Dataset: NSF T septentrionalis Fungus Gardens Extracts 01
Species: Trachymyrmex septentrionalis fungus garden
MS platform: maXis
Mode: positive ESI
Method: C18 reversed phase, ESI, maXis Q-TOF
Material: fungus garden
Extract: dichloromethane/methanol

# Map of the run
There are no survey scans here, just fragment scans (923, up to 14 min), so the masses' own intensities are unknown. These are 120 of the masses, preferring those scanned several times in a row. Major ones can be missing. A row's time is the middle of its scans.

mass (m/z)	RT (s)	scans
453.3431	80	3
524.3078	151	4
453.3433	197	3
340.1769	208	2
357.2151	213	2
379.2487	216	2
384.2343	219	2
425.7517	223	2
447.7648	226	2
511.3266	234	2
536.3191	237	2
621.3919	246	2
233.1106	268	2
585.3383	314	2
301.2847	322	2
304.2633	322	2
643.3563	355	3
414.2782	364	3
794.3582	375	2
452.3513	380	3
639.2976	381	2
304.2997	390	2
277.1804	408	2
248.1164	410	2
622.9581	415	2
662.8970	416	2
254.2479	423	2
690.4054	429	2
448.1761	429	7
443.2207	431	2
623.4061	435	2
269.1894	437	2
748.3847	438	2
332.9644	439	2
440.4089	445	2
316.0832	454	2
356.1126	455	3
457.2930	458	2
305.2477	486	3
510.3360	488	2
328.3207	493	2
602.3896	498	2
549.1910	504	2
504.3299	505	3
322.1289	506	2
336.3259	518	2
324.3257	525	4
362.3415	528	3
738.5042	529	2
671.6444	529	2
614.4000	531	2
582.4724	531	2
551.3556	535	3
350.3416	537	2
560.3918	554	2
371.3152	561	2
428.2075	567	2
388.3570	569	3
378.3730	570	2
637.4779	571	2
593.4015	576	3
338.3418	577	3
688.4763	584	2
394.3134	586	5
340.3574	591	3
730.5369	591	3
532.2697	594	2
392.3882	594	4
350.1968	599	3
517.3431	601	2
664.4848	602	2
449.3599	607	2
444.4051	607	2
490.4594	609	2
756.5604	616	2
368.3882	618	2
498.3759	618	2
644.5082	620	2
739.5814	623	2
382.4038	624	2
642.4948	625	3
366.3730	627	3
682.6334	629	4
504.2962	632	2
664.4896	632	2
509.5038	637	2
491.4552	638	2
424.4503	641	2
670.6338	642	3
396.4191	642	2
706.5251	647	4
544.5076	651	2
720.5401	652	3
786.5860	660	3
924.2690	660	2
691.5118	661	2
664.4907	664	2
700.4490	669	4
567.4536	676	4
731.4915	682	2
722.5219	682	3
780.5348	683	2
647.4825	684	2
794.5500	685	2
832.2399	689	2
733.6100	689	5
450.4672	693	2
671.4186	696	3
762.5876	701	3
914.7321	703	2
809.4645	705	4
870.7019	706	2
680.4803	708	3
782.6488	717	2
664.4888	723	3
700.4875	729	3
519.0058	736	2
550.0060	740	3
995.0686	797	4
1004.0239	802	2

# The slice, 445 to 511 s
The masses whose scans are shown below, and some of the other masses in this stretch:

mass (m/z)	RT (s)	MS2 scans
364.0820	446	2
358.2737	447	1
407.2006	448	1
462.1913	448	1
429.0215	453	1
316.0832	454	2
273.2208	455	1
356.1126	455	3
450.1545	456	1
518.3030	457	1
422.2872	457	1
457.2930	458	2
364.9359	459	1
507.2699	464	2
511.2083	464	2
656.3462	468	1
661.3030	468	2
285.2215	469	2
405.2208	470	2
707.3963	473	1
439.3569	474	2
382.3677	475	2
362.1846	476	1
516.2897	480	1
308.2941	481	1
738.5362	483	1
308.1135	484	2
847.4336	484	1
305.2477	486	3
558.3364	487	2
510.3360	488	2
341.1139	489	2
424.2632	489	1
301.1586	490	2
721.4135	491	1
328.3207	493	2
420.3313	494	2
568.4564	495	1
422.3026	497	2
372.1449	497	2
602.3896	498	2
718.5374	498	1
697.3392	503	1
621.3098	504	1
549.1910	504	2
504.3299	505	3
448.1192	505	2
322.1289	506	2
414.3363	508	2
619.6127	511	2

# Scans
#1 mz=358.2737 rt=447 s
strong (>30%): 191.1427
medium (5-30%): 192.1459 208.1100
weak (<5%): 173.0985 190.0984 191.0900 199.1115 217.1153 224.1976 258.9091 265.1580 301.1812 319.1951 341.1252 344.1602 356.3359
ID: Ion C23H36NO2+, likely [M+NH4]+ of C23H32O2; structure open. Likely class: Benzene and substituted derivatives.
Chance of each structure for C23H32O2 [M+NH4]+:
- CC(C)(C)c1cc(C(C)(C)c2ccc(O)c(C(C)(C)C)c2)ccc1O, p=0.09
- Cc1cc(O)c(C(C)C)cc1C(C)(C)c1cc(C(C)C)c(O)cc1C, p=0.04
- other, p=0.87
Fragment ions:
- 191.1427 = C13H19O+

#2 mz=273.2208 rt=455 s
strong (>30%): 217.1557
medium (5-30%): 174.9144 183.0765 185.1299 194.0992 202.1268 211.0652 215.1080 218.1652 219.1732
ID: Ion formula C19H29O+; adduct and structure open. A better scan would help confirm this. Some main peaks are unassigned, so the spectrum may be mixed.

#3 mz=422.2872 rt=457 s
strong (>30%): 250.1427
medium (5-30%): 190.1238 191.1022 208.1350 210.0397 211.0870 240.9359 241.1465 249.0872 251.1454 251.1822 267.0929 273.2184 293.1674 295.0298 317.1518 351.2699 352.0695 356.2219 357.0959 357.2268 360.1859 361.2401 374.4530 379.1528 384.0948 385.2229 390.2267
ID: Best ion formula, uncertain: C24H40NO5+. A better scan would help confirm this.

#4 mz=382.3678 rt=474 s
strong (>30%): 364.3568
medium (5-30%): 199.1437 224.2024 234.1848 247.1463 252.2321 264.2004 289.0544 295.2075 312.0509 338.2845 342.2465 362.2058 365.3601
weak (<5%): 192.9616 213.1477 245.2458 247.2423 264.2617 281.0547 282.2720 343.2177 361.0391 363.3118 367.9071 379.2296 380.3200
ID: Ion formula C24H48NO2+; adduct and structure open.
Fragment ions:
- 252.2321 = C16H30NO+
- 364.3568 = C24H46NO+ (H2O lost)

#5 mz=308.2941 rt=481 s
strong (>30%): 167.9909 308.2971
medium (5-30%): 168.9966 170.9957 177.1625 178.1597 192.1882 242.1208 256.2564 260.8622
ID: Best ion formula, uncertain: C20H38NO+. A better scan would help confirm this.

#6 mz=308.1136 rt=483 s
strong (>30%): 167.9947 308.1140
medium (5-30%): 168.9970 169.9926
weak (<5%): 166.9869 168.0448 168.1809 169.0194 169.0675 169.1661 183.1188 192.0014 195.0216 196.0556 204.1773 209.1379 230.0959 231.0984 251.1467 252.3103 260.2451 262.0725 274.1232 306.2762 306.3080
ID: Reads as metal adduct ion.

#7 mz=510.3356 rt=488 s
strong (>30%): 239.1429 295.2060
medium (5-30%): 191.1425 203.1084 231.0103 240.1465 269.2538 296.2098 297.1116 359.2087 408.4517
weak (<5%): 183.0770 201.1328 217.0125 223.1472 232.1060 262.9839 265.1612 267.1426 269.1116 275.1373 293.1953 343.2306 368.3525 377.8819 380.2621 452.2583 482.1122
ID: Ion C35H44NO2+, likely [M+NH4]+ of C35H40O2; structure open. A better scan would help confirm this.
Fragment ions:
- 191.1425 = C13H19O+
- 239.1429 = C17H19O+
- 295.2060 = C21H27O+

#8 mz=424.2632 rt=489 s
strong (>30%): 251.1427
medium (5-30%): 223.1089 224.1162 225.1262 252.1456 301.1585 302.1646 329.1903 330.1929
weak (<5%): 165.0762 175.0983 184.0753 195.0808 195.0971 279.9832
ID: Ion C30H34NO+, likely [M+NH4]+ of C30H30O; structure open.
Chance of each structure for C30H30O [M+NH4]+:
- 2,4,6-tris(1-phenylethyl)phenol, CC(c1ccccc1)c1cc(C(C)c2ccccc2)c(O)c(C(C)c2ccccc2)c1, p=0.29
- 2,3,6-tris(1-phenylethyl)phenol, CC(c1ccccc1)c1ccc(C(C)c2ccccc2)c(C(C)c2ccccc2)c1O, p=0.08
- 2,4,5-tris(1-phenylethyl)phenol, CC(c1ccccc1)c1cc(C(C)c2ccccc2)c(C(C)c2ccccc2)cc1O, p=0.07
- other, p=0.56
Fragment ions:
- 225.1262 = C16H17O+
- 251.1427 = C18H19O+
- 301.1585 = C22H21O+
- 329.1903 = C24H25O+ (C6H9N lost)

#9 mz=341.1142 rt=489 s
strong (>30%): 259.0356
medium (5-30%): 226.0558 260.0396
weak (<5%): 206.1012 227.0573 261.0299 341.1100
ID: Ion C19H21N2S2+, likely [M+H]+ of C19H20N2S2; structure open. Likely class: Benzothiazoles.
Fragment ions:
- 226.0558 = C13H10N2S+•
- 259.0356 = C13H11N2S2+ (C6H10 lost)
- 341.1100 = C19H21N2S2+ (precursor)

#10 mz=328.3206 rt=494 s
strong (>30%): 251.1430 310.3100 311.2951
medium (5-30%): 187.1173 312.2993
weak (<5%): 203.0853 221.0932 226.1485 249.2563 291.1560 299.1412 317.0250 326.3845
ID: Ion formula C20H42NO2+; adduct and structure open.
Fragment ions:
- 310.3100 = C20H40NO+ (H2O lost)
- 311.2951 = C20H39O2+ (NH3 lost)

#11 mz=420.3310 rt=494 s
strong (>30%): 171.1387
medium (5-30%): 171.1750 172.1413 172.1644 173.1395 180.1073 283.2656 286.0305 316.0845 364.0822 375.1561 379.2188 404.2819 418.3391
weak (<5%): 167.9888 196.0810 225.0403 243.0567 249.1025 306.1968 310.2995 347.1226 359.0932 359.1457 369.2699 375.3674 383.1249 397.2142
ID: Best ion formula, uncertain: C22H46NO6+. A better scan would help confirm this.
Fragment ions:
- 171.1387 = C10H19O2+
- 171.1750 = C11H23O+
- 196.0810 = C6H14NO6+

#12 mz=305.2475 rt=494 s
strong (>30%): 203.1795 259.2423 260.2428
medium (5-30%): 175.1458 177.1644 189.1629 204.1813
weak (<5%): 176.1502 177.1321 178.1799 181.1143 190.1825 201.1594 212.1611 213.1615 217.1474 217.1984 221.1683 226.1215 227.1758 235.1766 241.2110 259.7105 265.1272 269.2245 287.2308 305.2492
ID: Ion C20H33O2+, likely [M+H]+ of C20H32O2; structure open. A better scan would help confirm this.
Chance of each structure for C20H32O2 [M+H]+:
- 8(14)-Abietenic acid, CC(C)C1C=C2CCC3C(C)(C(=O)O)CCCC3(C)C2CC1, p=0.16
- CCC1(C)C=C2CCC3C(C)(C(=O)O)CCCC3(C)C2CC1, p=0.04
- 8-Abietenic acid, CC(C)C1CCC2=C(CCC3C(C)(C(=O)O)CCCC23C)C1, p=0.04
- other, p=0.76
Fragment ions:
- 177.1644 = C13H21+
- 189.1629 = C14H21+
- 203.1795 = C15H23+
- 259.2423 = C19H31+ (CH2O2 lost)
- 305.2492 = C20H33O2+ (precursor)

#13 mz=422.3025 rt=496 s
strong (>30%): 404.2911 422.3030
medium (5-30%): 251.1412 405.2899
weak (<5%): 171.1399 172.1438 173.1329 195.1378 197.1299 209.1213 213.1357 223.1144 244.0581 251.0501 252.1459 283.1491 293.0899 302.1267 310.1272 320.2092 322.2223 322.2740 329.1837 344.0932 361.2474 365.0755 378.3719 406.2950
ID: Losses from the precursor: H2O to 404.2911. Formula candidates: C21H45NO5P+ 0.47. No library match.

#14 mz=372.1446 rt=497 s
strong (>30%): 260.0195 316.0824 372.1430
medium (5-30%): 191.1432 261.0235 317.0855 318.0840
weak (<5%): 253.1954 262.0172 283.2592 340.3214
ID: Ion C21H26NOS2+, likely [M+H]+ of C21H25NOS2; structure open.
Chance of each structure for C21H25NOS2 [M+H]+:
- CC(C)(C)c1cc(Sc2nc3ccccc3s2)cc(C(C)(C)C)c1O (in silico), p=0.19
- CC(C)(C)c1cc(Sc2nc3ccccc3s2)c(O)c(C(C)(C)C)c1 (in silico), p=0.04
- other, p=0.77
Fragment ions:
- 191.1432 = C13H19O+
- 260.0195 = C13H10NOS2+
- 316.0824 = C17H18NOS2+ (C4H8 lost)
- 372.1430 = C21H26NOS2+ (precursor)

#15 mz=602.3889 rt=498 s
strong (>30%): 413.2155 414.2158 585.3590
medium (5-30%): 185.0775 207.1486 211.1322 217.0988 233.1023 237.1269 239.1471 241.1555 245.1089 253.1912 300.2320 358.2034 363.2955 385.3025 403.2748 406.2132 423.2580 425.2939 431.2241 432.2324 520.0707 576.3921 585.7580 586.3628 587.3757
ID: Formula only (level 4): C30H53N5O6, [M+Na]+.
Fragment ions:
- 207.1486 = C12H19N2O+
- 211.1322 = C12H19O3+
- 237.1269 = C17H17O+
- 239.1471 = C9H20N4NaO2+
- 300.2320 = C20H30NO+
- 363.2955 = C17H39N4O4+
- 385.3025 = C19H42N2NaO4+
- 403.2748 = C27H35N2O+
- 413.2155 = C20H30N4NaO4+
- 431.2241 = C20H32N4NaO5+
- 585.3590 = C30H50N4NaO6+ (NH3 lost)

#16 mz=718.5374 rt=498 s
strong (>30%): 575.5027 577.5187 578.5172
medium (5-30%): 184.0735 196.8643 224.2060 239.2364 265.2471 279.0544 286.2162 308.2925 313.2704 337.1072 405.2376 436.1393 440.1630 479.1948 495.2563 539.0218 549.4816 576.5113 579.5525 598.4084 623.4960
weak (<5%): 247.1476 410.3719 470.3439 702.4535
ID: Ion formula C39H77NO8P+; adduct and structure open. Likely class: Glycerophospholipids.
Fragment ions:
- 184.0735 = C5H15NO4P+
- 239.2364 = C16H31O+
- 247.1476 = C19H19+
- 286.2162 = C19H28NO+
- 575.5027 = C37H67O4+
- 576.5113 = C33H71NO4P+
- 577.5187 = C37H69O4+

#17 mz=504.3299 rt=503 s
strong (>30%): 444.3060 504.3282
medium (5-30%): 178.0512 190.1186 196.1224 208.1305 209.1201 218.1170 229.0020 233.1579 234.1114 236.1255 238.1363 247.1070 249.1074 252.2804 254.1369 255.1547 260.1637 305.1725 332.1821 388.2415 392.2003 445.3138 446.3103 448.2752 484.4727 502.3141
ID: Ion C27H47NNaO6+, likely [M+Na]+ of C27H47NO6; structure open. A better scan would help confirm this.
Fragment ions:
- 208.1305 = C10H19NNaO2+
- 209.1201 = C15H15N+•
- 218.1170 = C13H16NO2+
- 234.1114 = C13H16NO3+
- 236.1255 = C11H19NNaO3+
- 254.1369 = C11H21NNaO4+
- 260.1637 = C16H22NO2+
- 305.1725 = C16H26NaO4+
- 332.1821 = C17H27NNaO4+
- 444.3060 = C25H43NNaO4+ (C2H4O2 lost)
- 445.3138 = C25H44NNaO4+•
- 504.3282 = C27H47NNaO6+ (precursor)

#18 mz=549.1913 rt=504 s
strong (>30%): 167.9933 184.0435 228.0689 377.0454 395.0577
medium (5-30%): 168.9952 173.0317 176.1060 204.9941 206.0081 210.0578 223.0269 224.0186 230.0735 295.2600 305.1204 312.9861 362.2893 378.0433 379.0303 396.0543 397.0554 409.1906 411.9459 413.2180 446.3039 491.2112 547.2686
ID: Best ion formula, uncertain: C27H37N2O4S3+.

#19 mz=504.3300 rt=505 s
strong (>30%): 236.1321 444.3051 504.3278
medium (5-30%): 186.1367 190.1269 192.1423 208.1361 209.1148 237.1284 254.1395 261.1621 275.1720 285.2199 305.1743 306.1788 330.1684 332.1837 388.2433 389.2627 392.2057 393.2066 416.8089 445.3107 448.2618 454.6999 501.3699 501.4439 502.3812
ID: Ion formula C27H47NNaO6+; adduct and structure open. A better scan would help confirm this.

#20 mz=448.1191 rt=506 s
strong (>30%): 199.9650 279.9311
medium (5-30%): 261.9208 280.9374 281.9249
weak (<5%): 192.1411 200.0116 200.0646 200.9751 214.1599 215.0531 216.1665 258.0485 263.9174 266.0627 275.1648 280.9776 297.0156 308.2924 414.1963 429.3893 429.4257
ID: Formula candidates: C19H27ClNO7S+ 0.11. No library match.

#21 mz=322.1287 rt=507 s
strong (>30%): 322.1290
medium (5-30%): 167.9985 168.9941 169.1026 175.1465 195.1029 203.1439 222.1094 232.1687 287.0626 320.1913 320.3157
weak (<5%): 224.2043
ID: Best ion formula, uncertain: C14H22ClN3NaO2+.

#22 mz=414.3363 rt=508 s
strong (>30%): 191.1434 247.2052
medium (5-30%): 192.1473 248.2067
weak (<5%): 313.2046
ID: Ion C27H44NO2+, likely [M+NH4]+ of C27H40O2; structure open. Likely class: Benzene and substituted derivatives.
Fragment ions:
- 191.1434 = C13H19O+
- 247.2052 = C17H27O+

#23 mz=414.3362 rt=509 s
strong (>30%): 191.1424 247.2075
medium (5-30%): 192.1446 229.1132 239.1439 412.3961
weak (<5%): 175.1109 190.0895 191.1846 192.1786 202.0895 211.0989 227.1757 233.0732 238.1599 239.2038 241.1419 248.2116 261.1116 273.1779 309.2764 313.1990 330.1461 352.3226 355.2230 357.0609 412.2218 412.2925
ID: Ion formula C27H44NO2+; adduct and structure open. A better scan would help confirm this.
Fragment ions:
- 191.1424 = C13H19O+

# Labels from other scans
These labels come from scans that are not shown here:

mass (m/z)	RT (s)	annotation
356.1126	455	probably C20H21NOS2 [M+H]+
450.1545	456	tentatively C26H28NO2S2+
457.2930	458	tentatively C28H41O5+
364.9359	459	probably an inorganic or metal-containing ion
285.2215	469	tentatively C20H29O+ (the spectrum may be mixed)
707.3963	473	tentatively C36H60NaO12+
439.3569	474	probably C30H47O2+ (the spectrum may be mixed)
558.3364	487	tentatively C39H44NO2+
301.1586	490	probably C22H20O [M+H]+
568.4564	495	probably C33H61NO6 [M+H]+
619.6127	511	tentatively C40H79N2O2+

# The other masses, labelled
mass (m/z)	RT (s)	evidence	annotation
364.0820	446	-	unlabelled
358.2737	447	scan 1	probably C23H32O2 [M+NH4]+
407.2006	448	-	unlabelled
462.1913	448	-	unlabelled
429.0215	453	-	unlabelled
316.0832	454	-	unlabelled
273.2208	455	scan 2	probably C19H29O+ (the spectrum may be mixed)
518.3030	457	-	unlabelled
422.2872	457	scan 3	tentatively C24H40NO5+
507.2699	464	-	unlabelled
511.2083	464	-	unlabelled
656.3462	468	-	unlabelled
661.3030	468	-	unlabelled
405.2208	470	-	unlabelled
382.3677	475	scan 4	C24H48NO2+
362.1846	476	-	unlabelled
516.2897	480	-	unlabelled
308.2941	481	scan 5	tentatively C20H38NO+
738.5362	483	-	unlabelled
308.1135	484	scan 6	probably a metal adduct ion
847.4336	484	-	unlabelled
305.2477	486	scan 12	probably C20H32O2 [M+H]+
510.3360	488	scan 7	probably C35H40O2 [M+NH4]+
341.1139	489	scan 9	probably C19H20N2S2 [M+H]+
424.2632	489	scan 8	probably C30H30O [M+NH4]+
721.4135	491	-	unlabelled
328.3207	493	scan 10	C20H42NO2+
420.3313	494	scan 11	tentatively C22H46NO6+
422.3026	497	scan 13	unlabelled
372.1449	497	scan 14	probably C21H25NOS2 [M+H]+
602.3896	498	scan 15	probably C30H53N5O6 [M+Na]+
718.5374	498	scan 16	C39H77NO8P+
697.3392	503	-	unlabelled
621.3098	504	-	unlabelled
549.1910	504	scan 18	tentatively C27H37N2O4S3+
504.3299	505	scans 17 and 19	probably C27H47NO6 [M+Na]+
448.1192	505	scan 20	unlabelled
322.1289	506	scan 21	tentatively C14H22ClN3NaO2+
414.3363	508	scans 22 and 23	probably C27H40O2 [M+NH4]+